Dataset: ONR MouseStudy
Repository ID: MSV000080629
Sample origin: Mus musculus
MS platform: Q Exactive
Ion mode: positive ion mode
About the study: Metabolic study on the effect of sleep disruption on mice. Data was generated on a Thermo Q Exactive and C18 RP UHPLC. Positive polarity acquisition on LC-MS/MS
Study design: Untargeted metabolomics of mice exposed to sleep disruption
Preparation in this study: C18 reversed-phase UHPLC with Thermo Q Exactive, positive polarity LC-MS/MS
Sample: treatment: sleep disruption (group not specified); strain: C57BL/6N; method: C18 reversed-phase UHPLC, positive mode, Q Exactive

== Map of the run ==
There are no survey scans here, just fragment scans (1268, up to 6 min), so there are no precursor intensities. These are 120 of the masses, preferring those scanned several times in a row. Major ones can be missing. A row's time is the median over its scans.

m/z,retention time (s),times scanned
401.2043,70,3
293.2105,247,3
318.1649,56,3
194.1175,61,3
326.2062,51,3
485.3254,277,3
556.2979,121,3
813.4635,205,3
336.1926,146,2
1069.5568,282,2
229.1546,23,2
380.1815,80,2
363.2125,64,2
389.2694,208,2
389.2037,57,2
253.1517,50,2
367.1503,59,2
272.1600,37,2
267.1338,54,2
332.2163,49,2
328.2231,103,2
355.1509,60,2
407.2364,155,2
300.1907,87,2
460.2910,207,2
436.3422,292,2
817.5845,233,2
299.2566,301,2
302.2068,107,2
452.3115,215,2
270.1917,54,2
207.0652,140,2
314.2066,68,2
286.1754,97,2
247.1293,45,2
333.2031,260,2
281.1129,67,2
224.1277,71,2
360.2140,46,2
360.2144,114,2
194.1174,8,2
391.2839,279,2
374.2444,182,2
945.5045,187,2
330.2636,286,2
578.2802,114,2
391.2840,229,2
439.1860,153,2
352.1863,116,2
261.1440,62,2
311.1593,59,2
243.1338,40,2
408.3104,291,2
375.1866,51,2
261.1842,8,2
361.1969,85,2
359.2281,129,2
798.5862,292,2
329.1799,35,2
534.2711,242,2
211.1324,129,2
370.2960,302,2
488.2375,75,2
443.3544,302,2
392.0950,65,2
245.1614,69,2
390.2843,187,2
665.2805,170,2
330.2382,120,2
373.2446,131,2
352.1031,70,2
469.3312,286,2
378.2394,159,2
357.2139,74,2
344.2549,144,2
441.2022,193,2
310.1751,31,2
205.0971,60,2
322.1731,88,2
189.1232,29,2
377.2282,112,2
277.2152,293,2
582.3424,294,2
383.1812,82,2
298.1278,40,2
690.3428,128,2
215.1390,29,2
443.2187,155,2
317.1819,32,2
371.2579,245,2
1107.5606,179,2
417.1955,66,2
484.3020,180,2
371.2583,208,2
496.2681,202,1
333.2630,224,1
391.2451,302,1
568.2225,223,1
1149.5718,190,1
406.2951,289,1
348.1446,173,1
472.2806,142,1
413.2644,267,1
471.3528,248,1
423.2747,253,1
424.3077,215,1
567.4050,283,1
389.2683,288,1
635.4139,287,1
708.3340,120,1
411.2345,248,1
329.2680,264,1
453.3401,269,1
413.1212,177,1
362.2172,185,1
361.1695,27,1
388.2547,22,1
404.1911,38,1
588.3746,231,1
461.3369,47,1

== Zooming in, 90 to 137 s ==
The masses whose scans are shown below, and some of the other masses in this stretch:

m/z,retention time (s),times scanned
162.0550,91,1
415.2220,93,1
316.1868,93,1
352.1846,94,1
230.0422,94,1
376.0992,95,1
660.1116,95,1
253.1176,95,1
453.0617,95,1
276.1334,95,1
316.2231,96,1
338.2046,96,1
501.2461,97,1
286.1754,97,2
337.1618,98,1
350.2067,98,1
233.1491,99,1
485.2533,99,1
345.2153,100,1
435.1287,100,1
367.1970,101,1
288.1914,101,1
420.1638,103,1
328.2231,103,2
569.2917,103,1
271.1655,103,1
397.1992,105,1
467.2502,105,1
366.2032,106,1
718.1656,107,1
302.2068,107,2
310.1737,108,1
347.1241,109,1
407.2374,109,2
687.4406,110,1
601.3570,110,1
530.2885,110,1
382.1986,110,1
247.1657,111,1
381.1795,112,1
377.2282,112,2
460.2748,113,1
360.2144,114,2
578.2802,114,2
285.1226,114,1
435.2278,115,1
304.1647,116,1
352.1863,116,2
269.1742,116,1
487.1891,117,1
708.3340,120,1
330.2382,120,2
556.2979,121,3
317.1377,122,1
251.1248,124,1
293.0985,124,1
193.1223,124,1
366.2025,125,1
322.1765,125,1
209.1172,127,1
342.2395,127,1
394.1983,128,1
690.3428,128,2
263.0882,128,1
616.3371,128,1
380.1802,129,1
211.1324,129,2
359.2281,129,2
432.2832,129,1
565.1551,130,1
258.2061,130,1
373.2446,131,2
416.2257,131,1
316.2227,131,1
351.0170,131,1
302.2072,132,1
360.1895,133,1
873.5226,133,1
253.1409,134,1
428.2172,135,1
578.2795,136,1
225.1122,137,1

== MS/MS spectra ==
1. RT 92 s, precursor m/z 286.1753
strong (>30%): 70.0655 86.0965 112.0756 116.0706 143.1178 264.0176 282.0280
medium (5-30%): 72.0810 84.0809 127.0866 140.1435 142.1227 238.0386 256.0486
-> C13H24N3O4+; most likely C13H23N3O4 as [M+H]+. No structure assigned. Class: Carboxylic acids and derivatives. A better scan would help confirm this.
Annotated peaks:
143.1178 = C7H15N2O+ loss of C6H9NO3
142.1227 = C8H16NO+ loss of C5H8N2O3
140.1435 = C9H18N+ loss of C4H6N2O4
127.0866 = C6H11N2O+ loss of C7H13NO3
116.0706 = C5H10NO2+ loss of C8H14N2O2
112.0756 = C6H10NO+ loss of C7H14N2O3
86.0965 = C5H12N+
84.0809 = C5H10N+
72.0810 = C4H10N+
70.0655 = C4H8N+
Ranked candidates for C13H23N3O4 [M+H]+:
Gly-Ile-Pro, CCC(C)C(NC(=O)CN)C(=O)N1CCCC1C(=O)O (0.35)
not listed (0.65)

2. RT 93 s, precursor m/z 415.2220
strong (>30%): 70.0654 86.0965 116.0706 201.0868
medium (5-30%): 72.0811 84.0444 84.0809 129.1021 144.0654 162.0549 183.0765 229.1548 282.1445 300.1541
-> Small ions: 144.0654 C6H10NO3+, 116.0706 C5H10NO2+, 86.0965 C5H12N+, 84.0809 C5H10N+, 84.0444 C4H6NO+, 72.0811 C4H10N+, 70.0654 C4H8N+. Often a marker: 86.0965 (leucine or isoleucine immonium), 70.0654 (proline immonium); isomers are possible. Tentative formulas, best first: C23H31N2O5+, score 0.44.

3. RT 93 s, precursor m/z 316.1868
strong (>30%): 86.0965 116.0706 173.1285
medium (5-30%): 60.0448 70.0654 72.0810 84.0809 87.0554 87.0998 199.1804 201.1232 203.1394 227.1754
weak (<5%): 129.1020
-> C14H26N3O5+; most likely C14H25N3O5 as [M+H]+. No structure assigned. Class: Carboxylic acids and derivatives.
Annotated peaks:
227.1754 = C12H23N2O2+ loss of C2H3NO3
203.1394 = C9H19N2O3+ loss of C5H7NO2
201.1232 = C9H17N2O3+ loss of C5H9NO2
199.1804 = C11H23N2O+ loss of C3H3NO4
173.1285 = C8H17N2O2+ loss of C6H9NO3
129.1020 = C6H13N2O+ loss of C8H13NO4
116.0706 = C5H10NO2+
87.0554 = C3H7N2O+
86.0965 = C5H12N+
84.0809 = C5H10N+
72.0810 = C4H10N+
70.0654 = C4H8N+
60.0448 = C2H6NO+
Ranked candidates for C14H25N3O5 [M+H]+:
Ser-Ile-Pro, CCC(C)C(NC(=O)C(N)CO)C(=O)N1CCCC1C(=O)O (0.17)
Ser-Leu-Pro, CC(C)CC(NC(=O)C(N)CO)C(=O)N1CCCC1C(=O)O (0.05)
Ile-Ser-Pro, CCC(C)C(N)C(=O)NC(CO)C(=O)N1CCCC1C(=O)O (0.05)
not listed (0.73)

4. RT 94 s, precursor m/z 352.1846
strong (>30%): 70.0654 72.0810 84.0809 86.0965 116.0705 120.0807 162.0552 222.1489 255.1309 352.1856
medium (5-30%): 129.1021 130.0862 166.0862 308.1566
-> Ion formula probably C17H26N3O5+. A better scan would help confirm this.
Annotated peaks:
352.1856 = C17H26N3O5+ (precursor)
222.1489 = C13H20NO2+ loss of C4H6N2O3
166.0862 = C9H12NO2+ loss of C8H14N2O3
162.0552 = C9H8NO2+ loss of C8H18N2O3
130.0862 = C6H12NO2+
129.1021 = C6H13N2O+
120.0807 = C8H10N+
116.0705 = C5H10NO2+
86.0965 = C5H12N+
84.0809 = C5H10N+
72.0810 = C4H10N+
70.0654 = C4H8N+
Ranked candidates for C17H25N3O5 [M+H]+:
Gly-Leu-Tyr, CC(C)CC(NC(=O)CN)C(=O)NC(Cc1ccc(O)cc1)C(=O)O (0.05)
Gly-Ile-Tyr, CCC(C)C(NC(=O)CN)C(=O)NC(Cc1ccc(O)cc1)C(=O)O (0.04)
Ile-Gly-Tyr, CCC(C)C(N)C(=O)NCC(=O)NC(Cc1ccc(O)cc1)C(=O)O (0.04)
Leu-Gly-Tyr, CC(C)CC(N)C(=O)NCC(=O)NC(Cc1ccc(O)cc1)C(=O)O (0.03)
not listed (0.84)

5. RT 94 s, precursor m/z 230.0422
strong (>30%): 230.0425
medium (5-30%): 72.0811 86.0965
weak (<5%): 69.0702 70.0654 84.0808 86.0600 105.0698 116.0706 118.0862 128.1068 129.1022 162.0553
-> Ion formula probably C10H9NNaO4+. This ion alone may not settle the call.

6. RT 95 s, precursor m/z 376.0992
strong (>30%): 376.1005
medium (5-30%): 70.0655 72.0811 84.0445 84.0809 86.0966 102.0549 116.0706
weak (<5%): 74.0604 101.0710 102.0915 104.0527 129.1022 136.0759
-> Small ions: 136.0759 C8H10NO+, 116.0706 C5H10NO2+, 102.0915 C5H12NO+, 102.0549 C4H8NO2+, 101.0710 C4H9N2O+, 86.0966 C5H12N+, 84.0809 C5H10N+, 84.0445 C4H6NO+, 74.0604 C3H8NO+, 72.0811 C4H10N+, 70.0655 C4H8N+. Often a marker: 136.0759 (tyrosine immonium), 86.0966 (leucine or isoleucine immonium), 84.0809 (lysine or pipecolate immonium); isomers are possible. Tentative formulas, best first: C13H18N3O10+, score 0.18; C14H22N3O5S2+, score 0.11.

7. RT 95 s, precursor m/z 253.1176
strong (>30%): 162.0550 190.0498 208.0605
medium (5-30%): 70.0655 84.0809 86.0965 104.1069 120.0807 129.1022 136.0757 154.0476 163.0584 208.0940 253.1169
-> C12H17N2O4+; most likely C12H13NO4 as [M+NH4]+. No structure assigned.
Annotated peaks:
253.1169 = C12H17N2O4+ (precursor)
208.0605 = C10H10NO4+ loss of C2H7N
190.0498 = C10H8NO3+
162.0550 = C9H8NO2+ loss of C3H9NO2
136.0757 = C8H10NO+ loss of C4H7NO3
129.1022 = C6H13N2O+ loss of C6H4O3
120.0807 = C8H10N+ loss of C4H7NO4
86.0965 = C5H12N+ loss of C7H5NO4
84.0809 = C5H10N+ loss of C7H7NO4
70.0655 = C4H8N+ loss of C8H9NO4

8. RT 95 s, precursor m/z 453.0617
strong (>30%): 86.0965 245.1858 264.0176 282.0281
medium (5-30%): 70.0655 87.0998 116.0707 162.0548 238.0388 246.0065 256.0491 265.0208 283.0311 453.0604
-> Small ions: 116.0707 C5H10NO2+, 86.0965 C5H12N+, 70.0655 C4H8N+. Often a marker: 86.0965 (leucine or isoleucine immonium); isomers are possible. Tentative formulas, best first: C15H21N2O10S2+, score 0.15; C18H17N2O10S+, score 0.11.

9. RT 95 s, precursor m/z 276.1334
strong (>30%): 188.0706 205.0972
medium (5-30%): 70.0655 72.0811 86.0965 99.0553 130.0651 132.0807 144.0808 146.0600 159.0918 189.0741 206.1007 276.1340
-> [M+H]+ of C14H17N3O3; probably Alanyl-tryptophan, CC(N)C(=O)NC(Cc1c[nH]c2ccccc12)C(=O)O or a near isomer. Class: Carboxylic acids and derivatives.
Annotated peaks:
276.1340 = C14H18N3O3+ (precursor)
205.0972 = C11H13N2O2+ loss of C3H5NO
188.0706 = C11H10NO2+ loss of C3H8N2O
159.0918 = C10H11N2+ loss of C4H7NO3
146.0600 = C9H8NO+ loss of C5H10N2O2
144.0808 = C10H10N+ loss of C4H8N2O3
132.0807 = C9H10N+ loss of C5H8N2O3
130.0651 = C9H8N+ loss of C5H10N2O3
99.0553 = C4H7N2O+ loss of C10H11NO2
86.0965 = C5H12N+ loss of C9H6N2O3
72.0811 = C4H10N+
70.0655 = C4H8N+

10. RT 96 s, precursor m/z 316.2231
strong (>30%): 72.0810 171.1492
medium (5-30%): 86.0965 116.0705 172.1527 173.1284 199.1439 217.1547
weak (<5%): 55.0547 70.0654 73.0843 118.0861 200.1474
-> [M+H]+ of C15H29N3O4; probably CC(C)C(N)C(=O)NC(C(=O)NC(C(=O)O)C(C)C)C(C)C or a near isomer. Class: Polypeptides.
Annotated peaks:
217.1547 = C10H21N2O3+ loss of C5H9NO
199.1439 = C10H19N2O2+ loss of C5H11NO2
173.1284 = C8H17N2O2+ loss of C7H13NO2
171.1492 = C9H19N2O+ loss of C6H11NO3
116.0705 = C5H10NO2+
86.0965 = C5H12N+
72.0810 = C4H10N+
70.0654 = C4H8N+

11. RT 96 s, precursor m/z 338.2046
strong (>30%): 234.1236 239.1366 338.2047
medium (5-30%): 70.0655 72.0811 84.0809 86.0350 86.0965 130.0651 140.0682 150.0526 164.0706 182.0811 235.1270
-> Elutes with scan 10, and the two masses fit one molecule, C15H29N3O4, as [M+H]+ there and [M+Na]+ here. That would make the ion C15H29N3NaO4+.
Annotated peaks:
338.2047 = C15H29N3NaO4+ (precursor)
239.1366 = C10H20N2NaO3+ loss of C5H9NO
182.0811 = C9H12NO3+
164.0706 = C9H10NO2+
150.0526 = C6H9NNaO2+ loss of C9H20N2O2
140.0682 = C5H11NNaO2+ loss of C10H18N2O2
130.0651 = C9H8N+
86.0965 = C5H12N+
84.0809 = C5H10N+
72.0811 = C4H10N+
70.0655 = C4H8N+
Ranked candidates for C15H29N3O4 [M+Na]+:
CC(C)C(N)C(=O)NC(C(=O)NC(C(=O)O)C(C)C)C(C)C (0.23)
not listed (0.77)

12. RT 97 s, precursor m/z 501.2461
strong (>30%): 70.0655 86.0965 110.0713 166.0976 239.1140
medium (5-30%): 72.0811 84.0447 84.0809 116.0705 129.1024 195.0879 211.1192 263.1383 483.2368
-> C24H33N6O6+; most likely C24H32N6O6 as [M+H]+. No structure assigned. Class: Polypeptides.
Annotated peaks:
483.2368 = C24H31N6O5+ loss of H2O
263.1383 = C14H19N2O3+
239.1140 = C10H15N4O3+
211.1192 = C9H15N4O2+
195.0879 = C8H11N4O2+
166.0976 = C8H12N3O+
129.1024 = C6H13N2O+
116.0705 = C5H10NO2+
110.0713 = C5H8N3+
86.0965 = C5H12N+
84.0809 = C5H10N+
84.0447 = C4H6NO+
72.0811 = C4H10N+
70.0655 = C4H8N+
Ranked candidates for C24H32N6O6 [M+H]+:
CC(O)C(NC(=O)C(N)Cc1cnc[nH]1)C(=O)N1CCCC1C(=O)NC(Cc1ccccc1)C(=O)O (in silico) (0.21)
not listed (0.79)

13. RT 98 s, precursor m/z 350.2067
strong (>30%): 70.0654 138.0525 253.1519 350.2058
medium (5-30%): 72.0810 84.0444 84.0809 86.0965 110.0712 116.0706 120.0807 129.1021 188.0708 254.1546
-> C16H29N3NaO4+; most likely C16H29N3O4 as [M+Na]+. No structure assigned.
Annotated peaks:
350.2058 = C16H29N3NaO4+ (precursor)
253.1519 = C11H22N2NaO3+ loss of C5H7NO
188.0708 = C11H10NO2+
138.0525 = C5H9NNaO2+
129.1021 = C6H13N2O+
120.0807 = C8H10N+
116.0706 = C5H10NO2+
110.0712 = C5H8N3+
86.0965 = C5H12N+
84.0809 = C5H10N+
84.0444 = C4H6NO+
72.0810 = C4H10N+
70.0654 = C4H8N+

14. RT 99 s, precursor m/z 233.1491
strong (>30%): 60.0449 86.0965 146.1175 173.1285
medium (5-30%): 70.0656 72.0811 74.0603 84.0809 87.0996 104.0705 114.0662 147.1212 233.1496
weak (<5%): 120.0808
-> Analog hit: Ser-Ile | CCC(C)C(NC(=O)C(N)CO)C(=O)O | [M+H]+ | delta +14.0157 | +CH2. Likely C10H20N2O4, observed as [M+H]+. Suggests one more CH2 (methylated form or homolog). Treat the relationship as a lead only.
Annotated peaks:
233.1496 = C10H21N2O4+ (precursor)
173.1285 = C8H17N2O2+ loss of C2H4O2
146.1175 = C7H16NO2+ loss of C3H5NO2
86.0965 = C5H12N+ loss of C5H9NO4
84.0809 = C5H10N+ loss of C5H11NO4
74.0603 = C3H8NO+ loss of C7H13NO3
72.0811 = C4H10N+ loss of C6H11NO4
70.0656 = C4H8N+ loss of C6H13NO4
60.0449 = C2H6NO+ loss of C8H15NO3

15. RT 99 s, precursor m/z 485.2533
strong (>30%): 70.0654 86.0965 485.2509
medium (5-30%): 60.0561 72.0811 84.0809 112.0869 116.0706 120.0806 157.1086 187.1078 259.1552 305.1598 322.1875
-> [M+H]+ of C24H32N6O5; probably Arg-Phe-Tyr, NC(N)=NCCCC(N)C(=O)NC(Cc1ccccc1)C(=O)NC(Cc1ccc(O)cc1)C(=O)O or a near isomer.
Annotated peaks:
485.2509 = C24H33N6O5+ (precursor)
322.1875 = C15H24N5O3+ loss of C9H9NO2
305.1598 = C15H21N4O3+ loss of C9H12N2O2
187.1078 = C8H15N2O3+
157.1086 = C6H13N4O+
120.0806 = C8H10N+
116.0706 = C5H10NO2+
112.0869 = C5H10N3+
86.0965 = C5H12N+
84.0809 = C5H10N+
72.0811 = C4H10N+
70.0654 = C4H8N+

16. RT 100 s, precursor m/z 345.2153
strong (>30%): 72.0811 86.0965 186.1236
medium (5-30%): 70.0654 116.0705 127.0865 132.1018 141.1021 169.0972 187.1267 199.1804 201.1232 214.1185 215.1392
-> C15H29N4O5+; most likely C15H28N4O5 as [M+H]+. No structure assigned.
Annotated peaks:
215.1392 = C10H19N2O3+ loss of C5H10N2O2
214.1185 = C9H16N3O3+ loss of C6H13NO2
201.1232 = C9H17N2O3+ loss of C6H12N2O2
199.1804 = C11H23N2O+ loss of C4H6N2O4
186.1236 = C8H16N3O2+ loss of C7H13NO3
169.0972 = C8H13N2O2+ loss of C7H16N2O3
141.1021 = C7H13N2O+
132.1018 = C6H14NO2+
127.0865 = C6H11N2O+
116.0705 = C5H10NO2+
86.0965 = C5H12N+
72.0811 = C4H10N+
70.0654 = C4H8N+

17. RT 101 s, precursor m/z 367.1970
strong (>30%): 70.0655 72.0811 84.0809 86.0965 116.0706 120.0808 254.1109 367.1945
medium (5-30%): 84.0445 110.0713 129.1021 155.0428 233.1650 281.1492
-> Appears at about the same time as scan 16, and together they fit one molecule, C15H28N4O5, as [M+H]+ there and [M+Na]+ here. So this ion is probably C15H28N4NaO5+.
Annotated peaks:
367.1945 = C15H28N4NaO5+ (precursor)
281.1492 = C14H21N2O4+
254.1109 = C9H17N3NaO4+ loss of C6H11NO
233.1650 = C14H21N2O+
155.0428 = C4H8N2NaO3+
129.1021 = C6H13N2O+
120.0808 = C8H10N+
116.0706 = C5H10NO2+
110.0713 = C5H8N3+
86.0965 = C5H12N+
84.0809 = C5H10N+
84.0445 = C4H6NO+
72.0811 = C4H10N+
70.0655 = C4H8N+

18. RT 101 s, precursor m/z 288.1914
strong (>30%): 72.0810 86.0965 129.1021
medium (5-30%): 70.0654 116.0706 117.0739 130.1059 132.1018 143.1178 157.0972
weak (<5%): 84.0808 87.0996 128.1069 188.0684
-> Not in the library, but it fragments like ValylIsoleucine (CCC(C)C(NC(=O)C(N)C(C)C)C(=O)O) offset by +57.0215 = +C2H3NO. That gives C13H25N3O4 ([M+H]+). The formula is firmer than the structure.
Annotated peaks:
143.1178 = C7H15N2O+ loss of C6H11NO3
132.1018 = C6H14NO2+ loss of C7H12N2O2
129.1021 = C6H13N2O+ loss of C7H13NO3
116.0706 = C5H10NO2+ loss of C8H16N2O2
86.0965 = C5H12N+
84.0808 = C5H10N+
72.0810 = C4H10N+
70.0654 = C4H8N+

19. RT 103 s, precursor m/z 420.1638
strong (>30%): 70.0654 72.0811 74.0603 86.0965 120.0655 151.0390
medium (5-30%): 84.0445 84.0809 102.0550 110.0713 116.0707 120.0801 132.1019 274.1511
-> Small ions: 120.0801 C8H10N+, 120.0655 C4H10NO3+, 116.0707 C5H10NO2+, 102.0550 C4H8NO2+, 86.0965 C5H12N+, 84.0809 C5H10N+, 84.0445 C4H6NO+, 74.0603 C3H8NO+, 72.0811 C4H10N+, 70.0654 C4H8N+. Often a marker: 86.0965 (leucine or isoleucine immonium), 84.0809 (lysine or pipecolate immonium), 84.0445 (glutamate or glutamine fragment); isomers are possible.

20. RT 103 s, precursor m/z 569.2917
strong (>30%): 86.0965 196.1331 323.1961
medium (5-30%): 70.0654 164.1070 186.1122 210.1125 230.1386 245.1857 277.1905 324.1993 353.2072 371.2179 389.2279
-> Precursor loses C12H20O10 to 245.1857. Small ions: 86.0965 C5H12N+, 70.0654 C4H8N+. Often a marker: 86.0965 (leucine or isoleucine immonium); isomers are possible.

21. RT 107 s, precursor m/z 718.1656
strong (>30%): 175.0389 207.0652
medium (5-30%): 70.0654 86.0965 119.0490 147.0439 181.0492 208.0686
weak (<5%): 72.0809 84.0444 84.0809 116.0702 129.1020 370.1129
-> Small ions: 86.0965 C5H12N+, 70.0654 C4H8N+.

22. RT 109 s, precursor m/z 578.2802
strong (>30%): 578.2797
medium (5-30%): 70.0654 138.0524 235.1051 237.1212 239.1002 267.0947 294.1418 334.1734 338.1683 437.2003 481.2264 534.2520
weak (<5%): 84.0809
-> C25H41N5NaO9+; most likely C25H41N5O9 as [M+Na]+. No structure assigned.
Annotated peaks:
578.2797 = C25H41N5NaO9+ (precursor)
534.2520 = C23H37N5NaO8+ loss of C2H4O
239.1002 = C9H16N2NaO4+
237.1212 = C10H18N2NaO3+
138.0524 = C5H9NNaO2+
84.0809 = C5H10N+
70.0654 = C4H8N+

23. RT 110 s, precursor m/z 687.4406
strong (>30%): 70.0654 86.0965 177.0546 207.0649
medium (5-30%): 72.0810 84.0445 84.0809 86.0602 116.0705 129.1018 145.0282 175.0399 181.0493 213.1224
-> C31H59N8O9+; most likely C31H58N8O9 as [M+H]+. No structure assigned. Class: Carboxylic acids and derivatives. A better scan would help confirm this.
Annotated peaks:
213.1224 = C10H17N2O3+
207.0649 = C11H11O4+
181.0493 = C9H9O4+
177.0546 = C10H9O3+
175.0399 = C10H7O3+
145.0282 = C9H5O2+
129.1018 = C6H13N2O+
116.0705 = C5H10NO2+
86.0965 = C5H12N+
86.0602 = C4H8NO+
84.0809 = C5H10N+
84.0445 = C4H6NO+
72.0810 = C4H10N+
70.0654 = C4H8N+

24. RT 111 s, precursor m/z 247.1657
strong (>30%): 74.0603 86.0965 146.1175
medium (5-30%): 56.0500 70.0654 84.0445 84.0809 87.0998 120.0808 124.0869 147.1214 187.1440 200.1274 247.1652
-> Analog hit: Thr-Ile | CCC(C)C(NC(=O)C(N)C(C)O)C(=O)O | [M+H]+ | delta +14.0157 | +CH2. Formula C11H22N2O4, [M+H]+. Most simply one more CH2 (methylated form or homolog), position undetermined. The scaffold is a hypothesis.
Annotated peaks:
247.1652 = C11H23N2O4+ (precursor)
187.1440 = C9H19N2O2+ loss of C2H4O2
146.1175 = C7H16NO2+ loss of C4H7NO2
120.0808 = C8H10N+
86.0965 = C5H12N+ loss of C6H11NO4
84.0809 = C5H10N+ loss of C6H13NO4
84.0445 = C4H6NO+ loss of C7H17NO3
74.0603 = C3H8NO+ loss of C8H15NO3
70.0654 = C4H8N+ loss of C7H15NO4
56.0500 = C3H6N+ loss of C8H17NO4

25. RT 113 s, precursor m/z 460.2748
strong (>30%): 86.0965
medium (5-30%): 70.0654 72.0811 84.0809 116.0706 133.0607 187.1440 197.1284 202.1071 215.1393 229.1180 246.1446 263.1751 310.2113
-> C20H38N5O7+; most likely C20H37N5O7 as [M+H]+. No structure assigned.
Annotated peaks:
310.2113 = C16H28N3O3+ loss of C4H10N2O4
263.1751 = C15H23N2O2+ loss of C5H15N3O5
246.1446 = C10H20N3O4+
229.1180 = C10H17N2O4+
215.1393 = C10H19N2O3+
202.1071 = C9H16NO4+
197.1284 = C10H17N2O2+
187.1440 = C9H19N2O2+
133.0607 = C4H9N2O3+
116.0706 = C5H10NO2+
86.0965 = C5H12N+
84.0809 = C5H10N+
72.0811 = C4H10N+
70.0654 = C4H8N+

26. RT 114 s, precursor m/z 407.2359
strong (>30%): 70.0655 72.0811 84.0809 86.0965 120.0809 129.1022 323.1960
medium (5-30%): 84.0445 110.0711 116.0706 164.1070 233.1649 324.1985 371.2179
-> Ion formula probably C18H35N2O8+. A better scan would help confirm this.
Annotated peaks:
371.2179 = C18H31N2O6+ loss of 2 H2O
323.1960 = C17H27N2O4+
164.1070 = C10H14NO+
129.1022 = C6H13N2O+
120.0809 = C8H10N+
116.0706 = C5H10NO2+
86.0965 = C5H12N+
84.0809 = C5H10N+
84.0445 = C4H6NO+
72.0811 = C4H10N+
70.0655 = C4H8N+

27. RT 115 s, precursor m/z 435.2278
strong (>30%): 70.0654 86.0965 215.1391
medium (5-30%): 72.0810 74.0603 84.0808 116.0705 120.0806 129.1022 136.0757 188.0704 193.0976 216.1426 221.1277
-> Small ions: 120.0806 C8H10N+, 116.0705 C5H10NO2+, 86.0965 C5H12N+, 84.0808 C5H10N+, 74.0603 C3H8NO+, 72.0810 C4H10N+, 70.0654 C4H8N+. Often a marker: 120.0806 (phenylalanine immonium), 86.0965 (leucine or isoleucine immonium), 70.0654 (proline immonium); isomers are possible. Tentative formulas, best first: C26H31N2O4+, score 0.40.

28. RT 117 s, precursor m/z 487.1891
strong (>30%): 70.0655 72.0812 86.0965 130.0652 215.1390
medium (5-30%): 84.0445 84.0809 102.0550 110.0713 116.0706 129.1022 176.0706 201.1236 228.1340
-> C21H31N2O11+; most likely C21H27NO11 as [M+NH4]+. No structure assigned. A better scan would help confirm this.
Annotated peaks:
215.1390 = C10H19N2O3+
201.1236 = C9H17N2O3+
176.0706 = C10H10NO2+
130.0652 = C9H8N+
129.1022 = C6H13N2O+
116.0706 = C5H10NO2+
102.0550 = C4H8NO2+
86.0965 = C5H12N+
84.0809 = C5H10N+
84.0445 = C4H6NO+
72.0812 = C4H10N+
70.0655 = C4H8N+

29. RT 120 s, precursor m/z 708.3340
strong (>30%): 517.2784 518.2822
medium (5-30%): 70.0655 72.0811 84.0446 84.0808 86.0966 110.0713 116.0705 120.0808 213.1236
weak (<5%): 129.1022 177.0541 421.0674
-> Small ions: 120.0808 C8H10N+, 116.0705 C5H10NO2+, 86.0966 C5H12N+, 84.0808 C5H10N+, 84.0446 C4H6NO+, 72.0811 C4H10N+, 70.0655 C4H8N+. Often a marker: 70.0655 (proline immonium); isomers are possible.

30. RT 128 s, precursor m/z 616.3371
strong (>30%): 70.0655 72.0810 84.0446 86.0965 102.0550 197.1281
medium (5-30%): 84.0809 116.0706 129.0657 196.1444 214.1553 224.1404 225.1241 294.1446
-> Small ions: 129.0657 C5H9N2O2+, 116.0706 C5H10NO2+, 102.0550 C4H8NO2+, 86.0965 C5H12N+, 84.0809 C5H10N+, 84.0446 C4H6NO+, 72.0810 C4H10N+, 70.0655 C4H8N+. Often a marker: 86.0965 (leucine or isoleucine immonium), 84.0809 (lysine or pipecolate immonium), 84.0446 (glutamate or glutamine fragment); isomers are possible. Tentative formulas, best first: C36H46N3O6+, score 0.13.

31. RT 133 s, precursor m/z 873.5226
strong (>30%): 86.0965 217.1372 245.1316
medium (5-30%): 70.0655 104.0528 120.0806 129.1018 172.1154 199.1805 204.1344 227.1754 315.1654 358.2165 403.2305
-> Ion formula probably C39H73N10O10S+.
Annotated peaks:
227.1754 = C12H23N2O2+
217.1372 = C10H21N2OS+
204.1344 = C8H18N3O3+
199.1805 = C11H23N2O+
172.1154 = C9H18NS+
129.1018 = C6H13N2O+
120.0806 = C8H10N+
104.0528 = C4H10NS+
86.0965 = C5H12N+
70.0655 = C4H8N+

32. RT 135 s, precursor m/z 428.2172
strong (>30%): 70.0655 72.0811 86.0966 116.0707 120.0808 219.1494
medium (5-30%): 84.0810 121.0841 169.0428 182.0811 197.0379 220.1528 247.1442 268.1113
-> [M+H]+ of C23H29N3O5; a weak lead is Val-Phe-Tyr, CC(C)C(N)C(=O)NC(Cc1ccccc1)C(=O)NC(Cc1ccc(O)cc1)C(=O)O or something close to it. Class: Polypeptides.
Annotated peaks:
268.1113 = C20H14N+
247.1442 = C14H19N2O2+ loss of C9H11NO3
219.1494 = C13H19N2O+
182.0811 = C9H12NO3+
120.0808 = C8H10N+
116.0707 = C5H10NO2+
86.0966 = C5H12N+
84.0810 = C5H10N+
72.0811 = C4H10N+
70.0655 = C4H8N+

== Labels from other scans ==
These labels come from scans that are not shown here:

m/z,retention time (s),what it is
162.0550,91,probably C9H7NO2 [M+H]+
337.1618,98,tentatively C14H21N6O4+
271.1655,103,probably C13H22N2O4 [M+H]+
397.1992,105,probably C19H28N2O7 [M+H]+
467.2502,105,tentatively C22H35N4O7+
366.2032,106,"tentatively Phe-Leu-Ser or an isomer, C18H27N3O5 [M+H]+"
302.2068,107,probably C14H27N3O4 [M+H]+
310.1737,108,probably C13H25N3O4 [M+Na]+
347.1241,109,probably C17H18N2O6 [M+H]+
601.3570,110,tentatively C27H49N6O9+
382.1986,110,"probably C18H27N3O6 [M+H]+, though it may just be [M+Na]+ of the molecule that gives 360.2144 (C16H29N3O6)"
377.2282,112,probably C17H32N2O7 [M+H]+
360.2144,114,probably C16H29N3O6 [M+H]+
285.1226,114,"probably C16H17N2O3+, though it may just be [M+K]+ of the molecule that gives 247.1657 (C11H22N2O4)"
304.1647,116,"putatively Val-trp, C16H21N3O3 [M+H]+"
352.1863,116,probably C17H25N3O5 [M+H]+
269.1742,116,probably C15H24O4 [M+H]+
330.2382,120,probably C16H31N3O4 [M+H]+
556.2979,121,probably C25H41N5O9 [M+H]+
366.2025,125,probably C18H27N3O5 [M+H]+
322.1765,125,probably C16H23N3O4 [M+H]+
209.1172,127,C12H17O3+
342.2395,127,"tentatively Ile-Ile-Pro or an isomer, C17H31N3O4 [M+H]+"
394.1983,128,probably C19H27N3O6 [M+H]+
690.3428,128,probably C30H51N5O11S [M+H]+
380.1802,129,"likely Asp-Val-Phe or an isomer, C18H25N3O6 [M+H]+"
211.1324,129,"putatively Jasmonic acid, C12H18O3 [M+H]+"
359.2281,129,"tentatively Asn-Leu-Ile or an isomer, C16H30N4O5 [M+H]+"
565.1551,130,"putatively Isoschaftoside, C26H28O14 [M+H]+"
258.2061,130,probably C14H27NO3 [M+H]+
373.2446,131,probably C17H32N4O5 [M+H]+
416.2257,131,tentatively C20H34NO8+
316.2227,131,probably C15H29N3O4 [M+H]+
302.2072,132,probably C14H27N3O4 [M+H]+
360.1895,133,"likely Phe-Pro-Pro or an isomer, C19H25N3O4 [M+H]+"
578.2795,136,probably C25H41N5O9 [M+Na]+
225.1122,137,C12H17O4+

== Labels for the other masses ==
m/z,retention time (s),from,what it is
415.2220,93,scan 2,unassigned
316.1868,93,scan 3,probably C14H25N3O5 [M+H]+
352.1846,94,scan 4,tentatively C17H26N3O5+
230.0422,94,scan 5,tentatively C10H9NNaO4+
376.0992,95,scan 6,unassigned
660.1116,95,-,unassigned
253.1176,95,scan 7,probably C12H13NO4 [M+NH4]+
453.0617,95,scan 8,unassigned
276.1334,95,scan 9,"likely Alanyl-tryptophan or an isomer, C14H17N3O3 [M+H]+"
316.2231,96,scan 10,"likely CC(C)C(N)C(=O)NC(C(=O)NC(C(=O)O)C(C)C)C(C)C or an isomer, C15H29N3O4 [M+H]+"
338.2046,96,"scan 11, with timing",probably [M+Na]+ of the molecule that gives 316.2231 (likely CC(C)C(N)C(=O)NC(C(=O)NC(C(=O)O)C(C)C)C(C)C or an isomer)
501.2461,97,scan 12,probably C24H32N6O6 [M+H]+
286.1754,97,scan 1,probably C13H23N3O4 [M+H]+
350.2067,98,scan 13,probably C16H29N3O4 [M+Na]+
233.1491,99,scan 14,probably C10H20N2O4 [M+H]+
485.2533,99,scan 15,"likely Arg-Phe-Tyr or an isomer, C24H32N6O5 [M+H]+"
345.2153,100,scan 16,probably C15H28N4O5 [M+H]+
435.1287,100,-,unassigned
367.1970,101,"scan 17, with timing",probably [M+Na]+ of the molecule that gives 345.2153 (C15H28N4O5)
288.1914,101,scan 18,probably C13H25N3O4 [M+H]+
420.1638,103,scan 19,unassigned
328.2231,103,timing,probably [M+H]+ of the molecule that gives 350.2067 (C16H29N3O4)
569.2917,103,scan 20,unassigned
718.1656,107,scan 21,unassigned
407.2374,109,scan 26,tentatively C18H35N2O8+
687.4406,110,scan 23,probably C31H58N8O9 [M+H]+
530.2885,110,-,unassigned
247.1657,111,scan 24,probably C11H22N2O4 [M+H]+
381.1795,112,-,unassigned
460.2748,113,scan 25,probably C20H37N5O7 [M+H]+
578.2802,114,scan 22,probably C25H41N5O9 [M+Na]+
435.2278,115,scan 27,unassigned
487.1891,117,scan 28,probably C21H27NO11 [M+NH4]+
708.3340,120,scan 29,unassigned
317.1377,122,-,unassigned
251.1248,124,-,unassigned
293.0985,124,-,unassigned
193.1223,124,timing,probably [M+H-H2O]+ of the molecule that gives 211.1324 (putatively Jasmonic acid)
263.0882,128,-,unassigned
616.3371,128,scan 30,unassigned
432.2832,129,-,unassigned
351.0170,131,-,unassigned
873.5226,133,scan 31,tentatively C39H73N10O10S+
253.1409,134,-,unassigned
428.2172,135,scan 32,"tentatively Val-Phe-Tyr or an isomer, C23H29N3O5 [M+H]+"

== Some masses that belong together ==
- At 96 s, 2 masses probably come from one molecule, likely CC(C)C(N)C(=O)NC(C(=O)NC(C(=O)O)C(C)C)C(C)C or an isomer (C15H29N3O4): 316.2231 [M+H]+ and 338.2046 [M+Na]+.
- At 98 s, 2 masses probably come from one molecule, C16H29N3O4: 350.2067 [M+Na]+ and 328.2231 [M+H]+.
- At 100 s, 2 masses probably come from one molecule, C15H28N4O5: 345.2153 [M+H]+ and 367.1970 [M+Na]+.
- At 129 s, 2 masses probably come from one molecule, putatively Jasmonic acid (C12H18O3): 211.1324 [M+H]+ and 193.1223 [M+H-H2O]+.